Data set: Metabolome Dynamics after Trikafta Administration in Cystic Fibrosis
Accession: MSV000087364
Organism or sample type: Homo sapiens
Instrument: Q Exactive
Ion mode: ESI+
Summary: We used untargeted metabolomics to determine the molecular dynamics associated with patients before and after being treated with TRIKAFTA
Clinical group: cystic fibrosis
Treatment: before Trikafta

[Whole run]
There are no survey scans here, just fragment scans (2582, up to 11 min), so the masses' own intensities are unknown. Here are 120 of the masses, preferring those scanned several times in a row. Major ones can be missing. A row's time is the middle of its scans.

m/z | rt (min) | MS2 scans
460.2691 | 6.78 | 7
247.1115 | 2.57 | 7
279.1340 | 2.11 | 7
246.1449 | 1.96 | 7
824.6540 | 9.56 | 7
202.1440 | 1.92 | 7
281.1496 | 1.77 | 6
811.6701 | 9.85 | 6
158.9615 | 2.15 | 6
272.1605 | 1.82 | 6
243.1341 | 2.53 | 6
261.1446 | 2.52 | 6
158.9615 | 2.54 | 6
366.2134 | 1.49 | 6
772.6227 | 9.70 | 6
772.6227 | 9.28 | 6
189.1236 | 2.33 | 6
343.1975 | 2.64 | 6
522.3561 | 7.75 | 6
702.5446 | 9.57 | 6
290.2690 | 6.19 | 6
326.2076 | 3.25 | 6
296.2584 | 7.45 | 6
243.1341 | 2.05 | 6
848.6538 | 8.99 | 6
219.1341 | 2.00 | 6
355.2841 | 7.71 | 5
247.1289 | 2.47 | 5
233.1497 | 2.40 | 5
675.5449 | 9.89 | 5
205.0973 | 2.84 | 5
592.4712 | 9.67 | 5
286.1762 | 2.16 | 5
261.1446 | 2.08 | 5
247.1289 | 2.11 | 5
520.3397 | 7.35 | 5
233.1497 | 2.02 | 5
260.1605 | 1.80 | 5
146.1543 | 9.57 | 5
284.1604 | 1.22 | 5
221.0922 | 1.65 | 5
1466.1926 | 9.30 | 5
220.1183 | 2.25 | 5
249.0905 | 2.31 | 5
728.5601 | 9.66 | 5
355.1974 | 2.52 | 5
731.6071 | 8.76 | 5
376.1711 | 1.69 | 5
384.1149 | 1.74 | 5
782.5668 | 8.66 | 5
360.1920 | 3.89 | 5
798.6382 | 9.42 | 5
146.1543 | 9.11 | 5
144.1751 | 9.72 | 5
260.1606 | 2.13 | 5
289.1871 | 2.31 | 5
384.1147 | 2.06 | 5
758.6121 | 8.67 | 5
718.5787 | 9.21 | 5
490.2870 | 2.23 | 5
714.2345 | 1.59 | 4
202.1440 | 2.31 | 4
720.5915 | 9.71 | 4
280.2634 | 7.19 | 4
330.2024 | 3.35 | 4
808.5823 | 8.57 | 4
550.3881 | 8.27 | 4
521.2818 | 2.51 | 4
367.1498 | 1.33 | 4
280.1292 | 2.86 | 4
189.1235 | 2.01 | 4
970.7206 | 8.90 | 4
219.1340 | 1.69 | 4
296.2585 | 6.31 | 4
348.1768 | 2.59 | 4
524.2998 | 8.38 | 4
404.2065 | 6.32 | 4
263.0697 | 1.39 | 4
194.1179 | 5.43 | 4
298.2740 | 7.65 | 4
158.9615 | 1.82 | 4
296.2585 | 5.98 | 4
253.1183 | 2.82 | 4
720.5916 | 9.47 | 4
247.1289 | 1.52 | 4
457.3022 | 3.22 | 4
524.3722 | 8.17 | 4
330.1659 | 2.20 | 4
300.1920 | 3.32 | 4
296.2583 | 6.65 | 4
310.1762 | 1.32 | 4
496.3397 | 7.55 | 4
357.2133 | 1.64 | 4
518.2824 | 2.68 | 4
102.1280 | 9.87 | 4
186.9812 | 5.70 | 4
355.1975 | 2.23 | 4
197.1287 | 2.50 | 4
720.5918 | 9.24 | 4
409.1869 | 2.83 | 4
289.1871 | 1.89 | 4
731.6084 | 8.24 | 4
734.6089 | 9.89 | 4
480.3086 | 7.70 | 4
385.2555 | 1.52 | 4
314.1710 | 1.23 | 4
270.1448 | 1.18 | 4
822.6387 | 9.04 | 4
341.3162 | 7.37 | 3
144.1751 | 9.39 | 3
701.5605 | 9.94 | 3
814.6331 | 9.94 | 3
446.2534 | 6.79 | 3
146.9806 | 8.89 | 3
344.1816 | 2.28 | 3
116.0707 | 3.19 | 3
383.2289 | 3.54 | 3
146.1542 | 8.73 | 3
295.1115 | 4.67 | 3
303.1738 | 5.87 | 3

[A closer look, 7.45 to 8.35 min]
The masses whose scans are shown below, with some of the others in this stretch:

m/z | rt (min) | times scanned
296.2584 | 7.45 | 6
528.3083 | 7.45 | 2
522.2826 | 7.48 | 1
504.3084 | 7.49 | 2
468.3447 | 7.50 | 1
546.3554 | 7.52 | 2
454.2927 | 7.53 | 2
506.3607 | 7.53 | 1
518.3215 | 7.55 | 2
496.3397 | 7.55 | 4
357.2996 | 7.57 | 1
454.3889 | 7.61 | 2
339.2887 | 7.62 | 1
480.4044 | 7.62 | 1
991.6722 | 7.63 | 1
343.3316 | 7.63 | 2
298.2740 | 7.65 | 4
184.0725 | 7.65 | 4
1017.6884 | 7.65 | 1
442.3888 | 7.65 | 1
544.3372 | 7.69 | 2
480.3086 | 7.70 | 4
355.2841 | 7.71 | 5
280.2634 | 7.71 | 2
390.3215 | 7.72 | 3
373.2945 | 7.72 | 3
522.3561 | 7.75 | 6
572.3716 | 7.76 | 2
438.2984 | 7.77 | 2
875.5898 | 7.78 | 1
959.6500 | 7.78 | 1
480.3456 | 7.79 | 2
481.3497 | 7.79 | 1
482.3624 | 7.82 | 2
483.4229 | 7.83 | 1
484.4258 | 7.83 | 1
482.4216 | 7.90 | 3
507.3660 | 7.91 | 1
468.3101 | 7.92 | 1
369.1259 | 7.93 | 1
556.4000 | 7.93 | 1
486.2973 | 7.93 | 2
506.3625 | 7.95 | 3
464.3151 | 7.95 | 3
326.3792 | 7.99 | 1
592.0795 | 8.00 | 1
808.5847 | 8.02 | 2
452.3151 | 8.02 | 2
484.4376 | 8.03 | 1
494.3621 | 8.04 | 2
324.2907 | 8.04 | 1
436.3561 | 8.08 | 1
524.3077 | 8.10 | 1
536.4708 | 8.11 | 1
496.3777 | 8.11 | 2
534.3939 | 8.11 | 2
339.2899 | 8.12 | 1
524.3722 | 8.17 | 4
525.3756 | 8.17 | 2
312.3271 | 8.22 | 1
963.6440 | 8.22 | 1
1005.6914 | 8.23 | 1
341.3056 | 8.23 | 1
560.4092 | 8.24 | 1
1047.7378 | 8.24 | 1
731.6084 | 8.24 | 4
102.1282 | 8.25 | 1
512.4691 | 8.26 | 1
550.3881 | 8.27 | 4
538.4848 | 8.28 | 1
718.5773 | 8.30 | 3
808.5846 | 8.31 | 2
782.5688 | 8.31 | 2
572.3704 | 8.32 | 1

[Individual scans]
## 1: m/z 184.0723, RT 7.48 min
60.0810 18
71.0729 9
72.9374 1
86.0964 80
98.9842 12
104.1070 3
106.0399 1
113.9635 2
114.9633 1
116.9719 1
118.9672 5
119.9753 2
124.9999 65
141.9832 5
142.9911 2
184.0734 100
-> Phosphocholine, C[N+](C)(C)CCOP(=O)([O-])O; C5H15NO4P, [M]+. No standard was run. (p = 0.97).
Ranked candidates for C5H14NO4P [M]+:
- Phosphocholine, C[N+](C)(C)CCOP(=O)([O-])O, p=97%
- not listed, p=3%
Peaks:
- 60.0810 C3H10N+ protonated trimethylamine
- 86.0964 C5H12N+ (H3PO4 lost)
- 98.9842 H4O4P+ (C5H11N lost)
- 104.1070 C5H14NO+ choline
- 124.9999 C2H6O4P+ (C3H9N lost)
- 184.0734 precursor

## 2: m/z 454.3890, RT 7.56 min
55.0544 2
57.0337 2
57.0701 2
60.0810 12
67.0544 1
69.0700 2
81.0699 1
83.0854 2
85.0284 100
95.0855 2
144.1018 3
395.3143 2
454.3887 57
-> [M+H]+ of CAR 20:1, C27H51NO4 (rule-based lipid annotation). Double-bond position and branching are not determined.
Peaks:
- 60.0810 C3H10N+
- 85.0284 C4H5O2+
- 454.3887 precursor

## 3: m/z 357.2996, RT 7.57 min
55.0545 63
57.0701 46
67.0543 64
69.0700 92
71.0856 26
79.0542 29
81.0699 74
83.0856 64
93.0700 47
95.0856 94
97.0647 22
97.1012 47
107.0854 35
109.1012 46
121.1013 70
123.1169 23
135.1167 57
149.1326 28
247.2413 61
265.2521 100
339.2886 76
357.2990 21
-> Tentatively the lipid MG 18:1 (C21H40O4, [M+H]+). (p = 0.50).
Peaks:
- 55.0545 C4H7+
- 57.0701 C4H9+
- 67.0543 C5H7+
- 69.0700 C5H9+
- 71.0856 C5H11+
- 79.0542 C6H7+
- 81.0699 C6H9+
- 83.0856 C6H11+
- 93.0700 C7H9+
- 95.0856 C7H11+
- 97.0647 C6H9O+
- 97.1012 C7H13+
- 107.0854 C8H11+
- 109.1012 C8H13+
- 121.1013 C9H13+
- 123.1169 C9H15+
- 135.1167 C10H15+
- 149.1326 C11H17+
- 247.2413 C18H31+
- 265.2521 C18H33O+ (C3H8O3 lost)
- 339.2886 C21H39O3+ (H2O lost)
- 357.2990 precursor

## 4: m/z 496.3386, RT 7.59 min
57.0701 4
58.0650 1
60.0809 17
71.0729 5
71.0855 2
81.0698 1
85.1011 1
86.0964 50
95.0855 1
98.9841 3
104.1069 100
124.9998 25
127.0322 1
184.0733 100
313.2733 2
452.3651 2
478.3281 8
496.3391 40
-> Lipid: LPC 16:0 (C24H50NO7P, [M+H]+). Branching and the place of the chain on the backbone are not determined.
Peaks:
- 60.0809 C3H10N+
- 86.0964 C5H12N+
- 104.1069 C5H14NO+
- 124.9998 C2H6O4P+
- 184.0733 C5H15NO4P+
- 478.3281 C24H49NO6P+ (H2O lost)
- 496.3391 precursor

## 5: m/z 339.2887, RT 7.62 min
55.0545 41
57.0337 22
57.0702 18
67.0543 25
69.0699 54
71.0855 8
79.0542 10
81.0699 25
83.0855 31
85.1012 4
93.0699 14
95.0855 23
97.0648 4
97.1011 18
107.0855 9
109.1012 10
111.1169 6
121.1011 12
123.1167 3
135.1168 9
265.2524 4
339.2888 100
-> Appears at about the same time as scan 3, and the two masses fit one molecule, C21H40O4, as [M+H]+ there and [M+H-H2O]+ here. The ion is then C21H39O3+.
Peaks:
- 55.0545 C4H7+
- 57.0337 C3H5O+
- 57.0702 C4H9+
- 67.0543 C5H7+
- 69.0699 C5H9+
- 71.0855 C5H11+
- 79.0542 C6H7+
- 81.0699 C6H9+
- 83.0855 C6H11+
- 85.1012 C6H13+
- 93.0699 C7H9+
- 95.0855 C7H11+
- 97.0648 C6H9O+
- 97.1011 C7H13+
- 107.0855 C8H11+
- 109.1012 C8H13+
- 111.1169 C8H15+
- 121.1011 C9H13+
- 123.1167 C9H15+
- 135.1168 C10H15+
- 265.2524 C18H33O+ (C3H6O2 lost)
- 339.2888 precursor

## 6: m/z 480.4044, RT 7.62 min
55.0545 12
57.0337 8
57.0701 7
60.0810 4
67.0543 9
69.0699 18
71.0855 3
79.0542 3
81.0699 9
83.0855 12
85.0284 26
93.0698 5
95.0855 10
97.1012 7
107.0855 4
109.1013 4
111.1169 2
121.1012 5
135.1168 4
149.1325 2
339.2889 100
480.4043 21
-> Level 4: C29H54NO4+.
Peaks:
- 55.0545 C4H7+
- 57.0337 C3H5O+
- 57.0701 C4H9+
- 67.0543 C5H7+
- 69.0699 C5H9+
- 81.0699 C6H9+
- 83.0855 C6H11+
- 85.0284 C4H5O2+
- 93.0698 C7H9+
- 95.0855 C7H11+
- 97.1012 C7H13+
- 109.1013 C8H13+
- 121.1012 C9H13+
- 135.1168 C10H15+
- 339.2889 C21H39O3+
- 480.4043 precursor

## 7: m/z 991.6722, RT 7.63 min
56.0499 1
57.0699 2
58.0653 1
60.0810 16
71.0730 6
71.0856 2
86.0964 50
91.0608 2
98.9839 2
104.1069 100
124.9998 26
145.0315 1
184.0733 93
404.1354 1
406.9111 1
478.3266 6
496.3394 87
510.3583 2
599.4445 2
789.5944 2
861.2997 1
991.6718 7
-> Comes out with scan 4, and the two masses fit one molecule, C24H50NO7P, as [M+H]+ there and [2M+H]+ here. So this ion is probably C48H101N2O14P2+.
Peaks:
- 60.0810 C3H10N+
- 86.0964 C5H12N+
- 104.1069 C5H14NO+
- 124.9998 C2H6O4P+
- 184.0733 C5H15NO4P+
- 496.3394 C24H51NO7P+
- 991.6718 precursor

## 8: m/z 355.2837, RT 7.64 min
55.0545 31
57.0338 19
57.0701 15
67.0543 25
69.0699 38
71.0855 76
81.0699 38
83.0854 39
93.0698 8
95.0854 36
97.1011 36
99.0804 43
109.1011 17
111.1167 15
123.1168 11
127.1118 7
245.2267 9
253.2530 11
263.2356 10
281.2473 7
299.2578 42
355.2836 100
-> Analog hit: MG 16:1 | [M+H-H2O]+ | delta +44.0262 | +C2H4O. Ion formula C21H39O4+. The scaffold is a hypothesis.
Peaks:
- 55.0545 C4H7+
- 57.0338 C3H5O+
- 57.0701 C4H9+
- 67.0543 C5H7+
- 69.0699 C5H9+
- 71.0855 C5H11+
- 81.0699 C6H9+
- 83.0854 C6H11+
- 93.0698 C7H9+
- 95.0854 C7H11+
- 97.1011 C7H13+
- 99.0804 C6H11O+
- 109.1011 C8H13+
- 111.1167 C8H15+
- 123.1168 C9H15+
- 127.1118 C8H15O+
- 281.2473 C18H33O2+ (C3H6O2 lost)
- 355.2836 precursor

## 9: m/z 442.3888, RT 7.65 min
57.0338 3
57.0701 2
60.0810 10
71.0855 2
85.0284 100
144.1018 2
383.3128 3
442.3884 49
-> Fragments are those of a acylcarnitine. Mass fits CAR 19:0, C26H51NO4, as [M+H]+. The spectrum gives chain length, not branching or attachment site.
Peaks:
- 60.0810 C3H10N+
- 85.0284 C4H5O2+
- 442.3884 precursor

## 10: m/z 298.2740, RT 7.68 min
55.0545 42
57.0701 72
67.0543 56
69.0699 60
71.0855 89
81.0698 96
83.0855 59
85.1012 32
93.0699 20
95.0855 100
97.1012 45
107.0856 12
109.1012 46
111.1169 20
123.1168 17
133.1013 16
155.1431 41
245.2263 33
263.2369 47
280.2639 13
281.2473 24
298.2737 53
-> Composition C18H36NO2+; not identified further. (p = 1.00).
Peaks:
- 55.0545 C4H7+
- 57.0701 C4H9+
- 67.0543 C5H7+
- 69.0699 C5H9+
- 71.0855 C5H11+
- 81.0698 C6H9+
- 83.0855 C6H11+
- 85.1012 C6H13+
- 93.0699 C7H9+
- 95.0855 C7H11+
- 97.1012 C7H13+
- 107.0856 C8H11+
- 109.1012 C8H13+
- 111.1169 C8H15+
- 123.1168 C9H15+
- 133.1013 C10H13+
- 155.1431 C10H19O+
- 245.2263 C18H29+ (2 H2O + NH3 lost)
- 263.2369 C18H31O+ (H2O + NH3 lost)
- 280.2639 C18H34NO+ (H2O lost)
- 281.2473 C18H33O2+ (NH3 lost)
- 298.2737 precursor

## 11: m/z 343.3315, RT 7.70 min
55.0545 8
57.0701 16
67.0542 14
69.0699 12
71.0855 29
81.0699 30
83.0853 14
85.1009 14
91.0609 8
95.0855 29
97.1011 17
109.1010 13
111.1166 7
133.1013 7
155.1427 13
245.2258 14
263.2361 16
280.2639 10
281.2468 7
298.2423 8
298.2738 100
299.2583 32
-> Losses from the precursor: C2H7N to 298.2738. Low-mass fragments fit 133.1013 C10H13+, 111.1166 C8H15+, 109.1010 C8H13+, 97.1011 C7H13+, 95.0855 C7H11+, 85.1009 C6H13+, 83.0853 C6H11+, 81.0699 C6H9+, 71.0855 C5H11+, 69.0699 C5H9+, 67.0542 C5H7+, 57.0701 C4H9+, 55.0545 C4H7+. No formula scored well. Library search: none.

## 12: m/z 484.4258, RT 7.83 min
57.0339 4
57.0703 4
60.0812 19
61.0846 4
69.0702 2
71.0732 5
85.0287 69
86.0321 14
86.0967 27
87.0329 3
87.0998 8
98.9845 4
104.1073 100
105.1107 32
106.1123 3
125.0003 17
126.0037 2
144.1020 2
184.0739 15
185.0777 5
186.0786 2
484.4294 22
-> Low-mass fragments fit 104.1073 C5H14NO+, 86.0967 C5H12N+, 85.0287 C4H5O2+, 60.0812 C3H10N+. Often a marker: 104.1073 (choline), 85.0287 (the acylcarnitine marker); isomers are possible. No formula scored well. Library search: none.

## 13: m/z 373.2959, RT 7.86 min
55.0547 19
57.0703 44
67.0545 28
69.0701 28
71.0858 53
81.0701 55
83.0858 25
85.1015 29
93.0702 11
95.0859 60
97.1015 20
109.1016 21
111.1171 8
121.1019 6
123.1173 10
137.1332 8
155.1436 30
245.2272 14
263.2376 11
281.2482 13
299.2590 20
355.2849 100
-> Lipid MG 18:1;O (C21H40O5, [M+H]+); chains and positions are not fixed. (p = 0.91).
Peaks:
- 55.0547 C4H7+
- 57.0703 C4H9+
- 67.0545 C5H7+
- 69.0701 C5H9+
- 71.0858 C5H11+
- 81.0701 C6H9+
- 83.0858 C6H11+
- 85.1015 C6H13+
- 93.0702 C7H9+
- 95.0859 C7H11+
- 97.1015 C7H13+
- 109.1016 C8H13+
- 111.1171 C8H15+
- 121.1019 C9H13+
- 123.1173 C9H15+
- 137.1332 C10H17+
- 155.1436 C10H19O+
- 245.2272 C18H29+
- 263.2376 C18H31O+
- 281.2482 C18H33O2+ (C3H8O3 lost)
- 299.2590 C18H35O3+ (C3H6O2 lost)
- 355.2849 C21H39O4+ (H2O lost)

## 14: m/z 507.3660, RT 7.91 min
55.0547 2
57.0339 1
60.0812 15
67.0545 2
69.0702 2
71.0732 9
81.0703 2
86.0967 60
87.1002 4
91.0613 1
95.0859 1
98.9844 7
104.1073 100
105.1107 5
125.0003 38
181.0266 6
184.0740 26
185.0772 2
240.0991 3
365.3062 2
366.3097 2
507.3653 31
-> Tentatively the lipid LPC O-18:2 (C26H52NO6P, [M+H]+). The selected precursor is its M+1 isotope peak. (p = 0.68)

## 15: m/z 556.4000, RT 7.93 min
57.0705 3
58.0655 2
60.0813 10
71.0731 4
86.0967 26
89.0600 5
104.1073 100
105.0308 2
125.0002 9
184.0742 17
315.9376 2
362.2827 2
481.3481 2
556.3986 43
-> Low-mass fragments fit 104.1073 C5H14NO+, 86.0967 C5H12N+, 60.0813 C3H10N+. Often a marker: 104.1073 (choline); isomers are possible. No formula scored well. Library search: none.

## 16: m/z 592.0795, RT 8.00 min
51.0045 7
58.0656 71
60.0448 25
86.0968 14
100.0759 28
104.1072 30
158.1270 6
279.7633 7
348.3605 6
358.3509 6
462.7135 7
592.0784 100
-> Low-mass fragments fit 104.1072 C5H14NO+, 100.0759 C5H10NO+, 86.0968 C5H12N+, 60.0448 C2H6NO+, 58.0656 C3H8N+. Often a marker: 104.1072 (choline), 86.0968 (leucine or isoleucine immonium); isomers are possible. No formula scored well. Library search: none.

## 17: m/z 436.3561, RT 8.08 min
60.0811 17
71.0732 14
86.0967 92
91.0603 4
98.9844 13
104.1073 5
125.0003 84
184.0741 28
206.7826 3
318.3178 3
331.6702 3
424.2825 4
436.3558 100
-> Tentatively 2-[hydroxy(octadecoxy)phosphoryl]oxyethyl-trimethylazanium, CCCCCCCCCCCCCCCCCCOP(=O)([O-])OCC[N+](C)(C)C or a related isomer (C23H50NO4P, [M+H]+). (p = 0.69). Likely class: Organonitrogen compounds.
Peaks:
- 60.0811 C3H10N+
- 86.0967 C5H12N+
- 98.9844 H4O4P+
- 104.1073 C5H14NO+
- 125.0003 C2H6O4P+
- 184.0741 C5H15NO4P+
- 436.3558 precursor

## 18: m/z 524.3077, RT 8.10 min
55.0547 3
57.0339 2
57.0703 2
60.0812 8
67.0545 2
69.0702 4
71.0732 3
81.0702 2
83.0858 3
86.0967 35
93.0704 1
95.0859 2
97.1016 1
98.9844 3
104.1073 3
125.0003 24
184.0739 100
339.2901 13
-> Low-mass fragments fit 86.0967 C5H12N+, 60.0812 C3H10N+. No formula scored well. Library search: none.

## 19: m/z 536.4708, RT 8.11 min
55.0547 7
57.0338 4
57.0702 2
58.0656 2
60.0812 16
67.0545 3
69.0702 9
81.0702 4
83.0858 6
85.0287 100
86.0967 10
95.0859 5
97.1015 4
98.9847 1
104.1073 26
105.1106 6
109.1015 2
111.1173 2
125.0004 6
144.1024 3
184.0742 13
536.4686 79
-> Tentatively the lipid CAR 26:2 (C33H61NO4, [M+H]+). (p = 0.64).
Peaks:
- 55.0547 C4H7+
- 60.0812 C3H10N+
- 69.0702 C5H9+
- 83.0858 C6H11+
- 85.0287 C4H5O2+
- 86.0967 C5H12N+
- 95.0859 C7H11+
- 97.1015 C7H13+
- 104.1073 C5H14NO+
- 536.4686 precursor

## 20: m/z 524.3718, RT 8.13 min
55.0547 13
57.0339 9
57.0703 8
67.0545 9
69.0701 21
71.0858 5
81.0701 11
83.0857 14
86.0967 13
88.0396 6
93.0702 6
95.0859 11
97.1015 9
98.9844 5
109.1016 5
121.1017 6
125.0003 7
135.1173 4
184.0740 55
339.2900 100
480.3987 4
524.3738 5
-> Lipid: LPC 18:0 (C26H54NO7P, [M+H]+). The spectrum gives chain length, not branching or attachment site.
Peaks:
- 55.0547 C4H7+
- 57.0339 C3H5O+
- 57.0703 C4H9+
- 67.0545 C5H7+
- 69.0701 C5H9+
- 71.0858 C5H11+
- 81.0701 C6H9+
- 83.0857 C6H11+
- 86.0967 C5H12N+
- 88.0396 C3H6NO2+
- 93.0702 C7H9+
- 95.0859 C7H11+
- 97.1015 C7H13+
- 98.9844 H4O4P+
- 109.1016 C8H13+
- 121.1017 C9H13+
- 125.0003 C2H6O4P+
- 135.1173 C10H15+
- 184.0740 C5H15NO4P+
- 339.2900 C21H39O3+
- 524.3738 precursor

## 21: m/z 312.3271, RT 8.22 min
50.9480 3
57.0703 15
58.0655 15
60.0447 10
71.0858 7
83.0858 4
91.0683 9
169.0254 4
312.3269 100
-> Composition C20H42NO+; not identified further. (p = 1.00).
Peaks:
- 57.0703 C4H9+
- 58.0655 C3H8N+
- 60.0447 C2H6NO+
- 71.0858 C5H11+
- 83.0858 C6H11+
- 312.3269 precursor

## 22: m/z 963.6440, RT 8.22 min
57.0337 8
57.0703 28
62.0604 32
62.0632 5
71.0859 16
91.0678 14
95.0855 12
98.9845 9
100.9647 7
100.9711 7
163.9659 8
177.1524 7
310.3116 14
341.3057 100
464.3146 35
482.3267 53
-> Composition C46H97N2O14P2+; not identified further. (p = 0.96). Likely class: Glycerophospholipids.
Peaks:
- 57.0337 C3H5O+
- 57.0703 C4H9+
- 62.0604 C2H8NO+
- 71.0859 C5H11+
- 95.0855 C7H11+
- 98.9845 H4O4P+
- 163.9659 C3H4NO3P2+
- 310.3116 C20H40NO+
- 341.3057 C21H41O3+
- 482.3267 C30H44NO4+

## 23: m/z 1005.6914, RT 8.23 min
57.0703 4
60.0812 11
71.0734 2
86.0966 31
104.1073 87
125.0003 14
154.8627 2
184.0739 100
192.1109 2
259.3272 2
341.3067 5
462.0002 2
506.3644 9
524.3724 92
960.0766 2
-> Low-mass fragments fit 104.1073 C5H14NO+, 86.0966 C5H12N+, 60.0812 C3H10N+. Often a marker: 104.1073 (choline); isomers are possible. No formula scored well. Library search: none.

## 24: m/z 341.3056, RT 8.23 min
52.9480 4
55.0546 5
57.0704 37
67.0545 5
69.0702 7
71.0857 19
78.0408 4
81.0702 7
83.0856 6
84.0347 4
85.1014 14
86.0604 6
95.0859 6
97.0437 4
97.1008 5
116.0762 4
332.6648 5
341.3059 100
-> Tentatively the lipid MG 18:0 (C21H42O4, [M+H-H2O]+). (p = 0.67).
Peaks:
- 55.0546 C4H7+
- 57.0704 C4H9+
- 67.0545 C5H7+
- 69.0702 C5H9+
- 71.0857 C5H11+
- 81.0702 C6H9+
- 83.0856 C6H11+
- 85.1014 C6H13+
- 95.0859 C7H11+
- 97.1008 C7H13+
- 341.3059 precursor

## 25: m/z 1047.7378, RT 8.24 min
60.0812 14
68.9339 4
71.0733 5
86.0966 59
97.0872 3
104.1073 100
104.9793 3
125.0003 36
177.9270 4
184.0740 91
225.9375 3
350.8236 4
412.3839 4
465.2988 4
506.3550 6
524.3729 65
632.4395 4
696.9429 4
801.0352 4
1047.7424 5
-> Appears at about the same time as scan 20, and the two masses fit one molecule, C26H54NO7P, as [M+H]+ there and [2M+H]+ here. The ion is then C52H109N2O14P2+.
Peaks:
- 60.0812 C3H10N+
- 86.0966 C5H12N+
- 104.1073 C5H14NO+
- 125.0003 C2H6O4P+
- 184.0740 C5H15NO4P+
- 1047.7424 precursor

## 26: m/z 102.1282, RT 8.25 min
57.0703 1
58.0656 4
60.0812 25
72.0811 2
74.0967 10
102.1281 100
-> Composition C6H16N+; not identified further. (p = 1.00). Likely class: Organonitrogen compounds.
Peaks:
- 57.0703 C4H9+ (C2H7N lost)
- 58.0656 C3H8N+ (C3H8 lost)
- 60.0812 C3H10N+ (C3H6 lost)
- 72.0811 C4H10N+ (C2H6 lost)
- 74.0967 C4H12N+ (C2H4 lost)
- 102.1281 precursor

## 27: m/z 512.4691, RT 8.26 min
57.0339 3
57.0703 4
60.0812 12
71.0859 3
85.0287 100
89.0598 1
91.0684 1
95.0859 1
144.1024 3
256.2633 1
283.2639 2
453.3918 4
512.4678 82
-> Lipid: CAR 24:0 (C31H61NO4, [M+H]+).
Peaks:
- 60.0812 C3H10N+
- 85.0287 C4H5O2+
- 512.4678 precursor

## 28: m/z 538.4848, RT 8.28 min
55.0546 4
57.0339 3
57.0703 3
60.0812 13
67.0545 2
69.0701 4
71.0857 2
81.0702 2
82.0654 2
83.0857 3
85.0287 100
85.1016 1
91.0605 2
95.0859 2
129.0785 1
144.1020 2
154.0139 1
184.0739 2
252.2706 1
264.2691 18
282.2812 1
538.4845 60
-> Composition C33H64NO4+; not identified further. (p = 0.98). Likely class: Fatty Acyls.
Peaks:
- 55.0546 C4H7+
- 60.0812 C3H10N+
- 85.0287 C4H5O2+
- 264.2691 C18H34N+
- 538.4845 precursor

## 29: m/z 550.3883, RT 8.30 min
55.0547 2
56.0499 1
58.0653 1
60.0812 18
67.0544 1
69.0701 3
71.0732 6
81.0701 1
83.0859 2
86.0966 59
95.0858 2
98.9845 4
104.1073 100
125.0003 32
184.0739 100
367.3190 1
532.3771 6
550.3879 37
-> LPC 20:1, C28H56NO7P, [M+H]+; lysophosphatidylcholine by its class-specific fragments. The chain is known only by its carbons and double bonds.
Peaks:
- 60.0812 C3H10N+
- 86.0966 C5H12N+
- 104.1073 C5H14NO+
- 125.0003 C2H6O4P+
- 184.0739 C5H15NO4P+
- 532.3771 C28H55NO6P+ (H2O lost)
- 550.3879 precursor

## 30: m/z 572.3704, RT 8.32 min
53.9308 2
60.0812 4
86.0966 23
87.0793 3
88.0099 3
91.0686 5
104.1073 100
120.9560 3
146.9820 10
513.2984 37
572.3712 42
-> Appears at about the same time as scan 29, and the two masses fit one molecule, C28H56NO7P, as [M+H]+ there and [M+Na]+ here. So this ion is probably C28H56NNaO7P+.
Peaks:
- 60.0812 C3H10N+
- 86.0966 C5H12N+
- 104.1073 C5H14NO+
- 146.9820 C2H5NaO4P+
- 572.3712 precursor

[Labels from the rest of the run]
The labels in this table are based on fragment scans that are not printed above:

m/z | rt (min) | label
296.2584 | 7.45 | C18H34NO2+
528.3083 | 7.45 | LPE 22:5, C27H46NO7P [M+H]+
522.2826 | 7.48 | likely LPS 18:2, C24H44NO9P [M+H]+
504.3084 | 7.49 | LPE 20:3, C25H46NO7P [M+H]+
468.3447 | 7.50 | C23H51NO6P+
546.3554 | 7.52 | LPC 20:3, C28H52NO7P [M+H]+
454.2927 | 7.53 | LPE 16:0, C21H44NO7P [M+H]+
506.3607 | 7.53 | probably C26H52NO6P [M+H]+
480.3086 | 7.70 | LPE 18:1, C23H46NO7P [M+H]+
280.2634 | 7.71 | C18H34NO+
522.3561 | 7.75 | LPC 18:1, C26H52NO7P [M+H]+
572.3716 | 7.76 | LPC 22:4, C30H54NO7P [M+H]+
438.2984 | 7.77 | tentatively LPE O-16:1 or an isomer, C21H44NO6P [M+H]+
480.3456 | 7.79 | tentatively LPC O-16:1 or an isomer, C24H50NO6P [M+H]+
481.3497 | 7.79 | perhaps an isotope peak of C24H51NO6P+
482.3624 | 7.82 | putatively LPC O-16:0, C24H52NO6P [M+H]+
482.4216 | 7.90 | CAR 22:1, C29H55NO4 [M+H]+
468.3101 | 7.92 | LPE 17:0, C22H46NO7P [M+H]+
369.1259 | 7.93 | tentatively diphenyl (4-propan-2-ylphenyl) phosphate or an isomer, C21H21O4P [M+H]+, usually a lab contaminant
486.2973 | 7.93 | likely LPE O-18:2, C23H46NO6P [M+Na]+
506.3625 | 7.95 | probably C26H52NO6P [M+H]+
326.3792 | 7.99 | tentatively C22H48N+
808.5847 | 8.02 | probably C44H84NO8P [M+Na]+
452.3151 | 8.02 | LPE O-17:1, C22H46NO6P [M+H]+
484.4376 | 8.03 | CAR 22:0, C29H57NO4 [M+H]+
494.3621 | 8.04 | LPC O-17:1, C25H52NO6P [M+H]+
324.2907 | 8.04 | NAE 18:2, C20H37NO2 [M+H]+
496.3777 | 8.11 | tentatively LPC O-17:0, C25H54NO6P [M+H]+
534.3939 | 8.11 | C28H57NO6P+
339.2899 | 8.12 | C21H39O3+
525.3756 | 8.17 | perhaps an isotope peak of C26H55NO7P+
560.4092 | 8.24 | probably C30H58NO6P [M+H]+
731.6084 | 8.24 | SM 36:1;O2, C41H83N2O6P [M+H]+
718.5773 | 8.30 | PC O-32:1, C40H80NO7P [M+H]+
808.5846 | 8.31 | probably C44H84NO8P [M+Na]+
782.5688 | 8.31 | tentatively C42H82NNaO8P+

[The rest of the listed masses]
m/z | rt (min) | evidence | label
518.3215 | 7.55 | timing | probably [M+Na]+ of the molecule that gives 496.3397 (LPC 16:0)
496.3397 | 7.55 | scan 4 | LPC 16:0, C24H50NO7P [M+H]+
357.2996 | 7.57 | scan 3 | tentatively MG 18:1, C21H40O4 [M+H]+
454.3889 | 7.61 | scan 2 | CAR 20:1, C27H51NO4 [M+H]+
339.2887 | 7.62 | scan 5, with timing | probably [M+H-H2O]+ of the molecule that gives 357.2996 (tentatively MG 18:1)
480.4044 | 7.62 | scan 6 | C29H54NO4+
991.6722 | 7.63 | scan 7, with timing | probably [2M+H]+ of the molecule that gives 496.3397 (LPC 16:0)
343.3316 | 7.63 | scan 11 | not assigned
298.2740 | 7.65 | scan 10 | C18H36NO2+
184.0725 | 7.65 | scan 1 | Phosphocholine, C5H15NO4P [M]+
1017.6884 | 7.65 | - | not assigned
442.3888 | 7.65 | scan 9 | CAR 19:0, C26H51NO4 [M+H]+
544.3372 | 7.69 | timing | probably [M+Na]+ of the molecule that gives 522.3561 (LPC 18:1)
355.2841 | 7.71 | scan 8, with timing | probably [M+H-H2O]+ of the molecule that gives 373.2945 (MG 18:1;O)
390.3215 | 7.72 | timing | probably [M+NH4]+ of the molecule that gives 373.2945 (MG 18:1;O)
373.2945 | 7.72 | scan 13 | MG 18:1;O, C21H40O5 [M+H]+
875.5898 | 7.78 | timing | probably [2M+H]+ of the molecule that gives 438.2984 (tentatively LPE O-16:1 or an isomer)
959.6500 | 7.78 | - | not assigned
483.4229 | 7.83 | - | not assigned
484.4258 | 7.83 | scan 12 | not assigned
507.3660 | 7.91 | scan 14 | perhaps an isotope peak of C26H53NO6P+
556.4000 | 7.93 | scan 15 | not assigned
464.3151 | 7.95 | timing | probably [M+H]+ of the molecule that gives 486.2973 (likely LPE O-18:2)
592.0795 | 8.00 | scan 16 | not assigned
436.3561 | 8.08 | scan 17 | tentatively 2-[hydroxy(octadecoxy)phosphoryl]oxyethyl-trimethylazanium or an isomer, C23H50NO4P [M+H]+, usually a lab contaminant
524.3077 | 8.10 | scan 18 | not assigned
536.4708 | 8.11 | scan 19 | tentatively CAR 26:2, C33H61NO4 [M+H]+
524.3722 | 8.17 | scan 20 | LPC 18:0, C26H54NO7P [M+H]+
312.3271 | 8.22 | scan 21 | C20H42NO+
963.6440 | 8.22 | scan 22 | C46H97N2O14P2+
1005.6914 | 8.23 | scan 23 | not assigned
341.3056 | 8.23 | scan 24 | tentatively MG 18:0, C21H42O4 [M+H-H2O]+
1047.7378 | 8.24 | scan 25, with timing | probably [2M+H]+ of the molecule that gives 524.3722 (LPC 18:0)
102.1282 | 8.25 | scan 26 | C6H16N+
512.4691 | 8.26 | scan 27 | CAR 24:0, C31H61NO4 [M+H]+
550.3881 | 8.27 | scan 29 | LPC 20:1, C28H56NO7P [M+H]+
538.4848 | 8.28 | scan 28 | C33H64NO4+
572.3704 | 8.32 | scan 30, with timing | probably [M+Na]+ of the molecule that gives 550.3881 (LPC 20:1)

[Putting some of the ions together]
- At 7.55 min, 3 masses probably come from one molecule, LPC 16:0 (C24H50NO7P): 496.3397 [M+H]+, 518.3215 [M+Na]+ and 991.6722 [2M+H]+.
- At 7.57 min, 2 masses probably come from one molecule, tentatively MG 18:1 (C21H40O4): 357.2996 [M+H]+ and 339.2887 [M+H-H2O]+.
- At 7.72 min, 3 masses probably come from one molecule, MG 18:1;O (C21H40O5): 373.2945 [M+H]+, 390.3215 [M+NH4]+ and 355.2841 [M+H-H2O]+.
- At 7.75 min, 2 masses probably come from one molecule, LPC 18:1 (C26H52NO7P): 522.3561 [M+H]+ and 544.3372 [M+Na]+.
- At 7.77 min, 2 masses probably come from one molecule, tentatively LPE O-16:1 or an isomer (C21H44NO6P): 438.2984 [M+H]+ and 875.5898 [2M+H]+.
- At 7.93 min, 2 masses probably come from one molecule, likely LPE O-18:2 (C23H46NO6P): 486.2973 [M+Na]+ and 464.3151 [M+H]+.
- At 8.17 min, 2 masses probably come from one molecule, LPC 18:0 (C26H54NO7P): 524.3722 [M+H]+ and 1047.7378 [2M+H]+.
- At 8.27 min, 2 masses probably come from one molecule, LPC 20:1 (C28H56NO7P): 550.3881 [M+H]+ and 572.3704 [M+Na]+.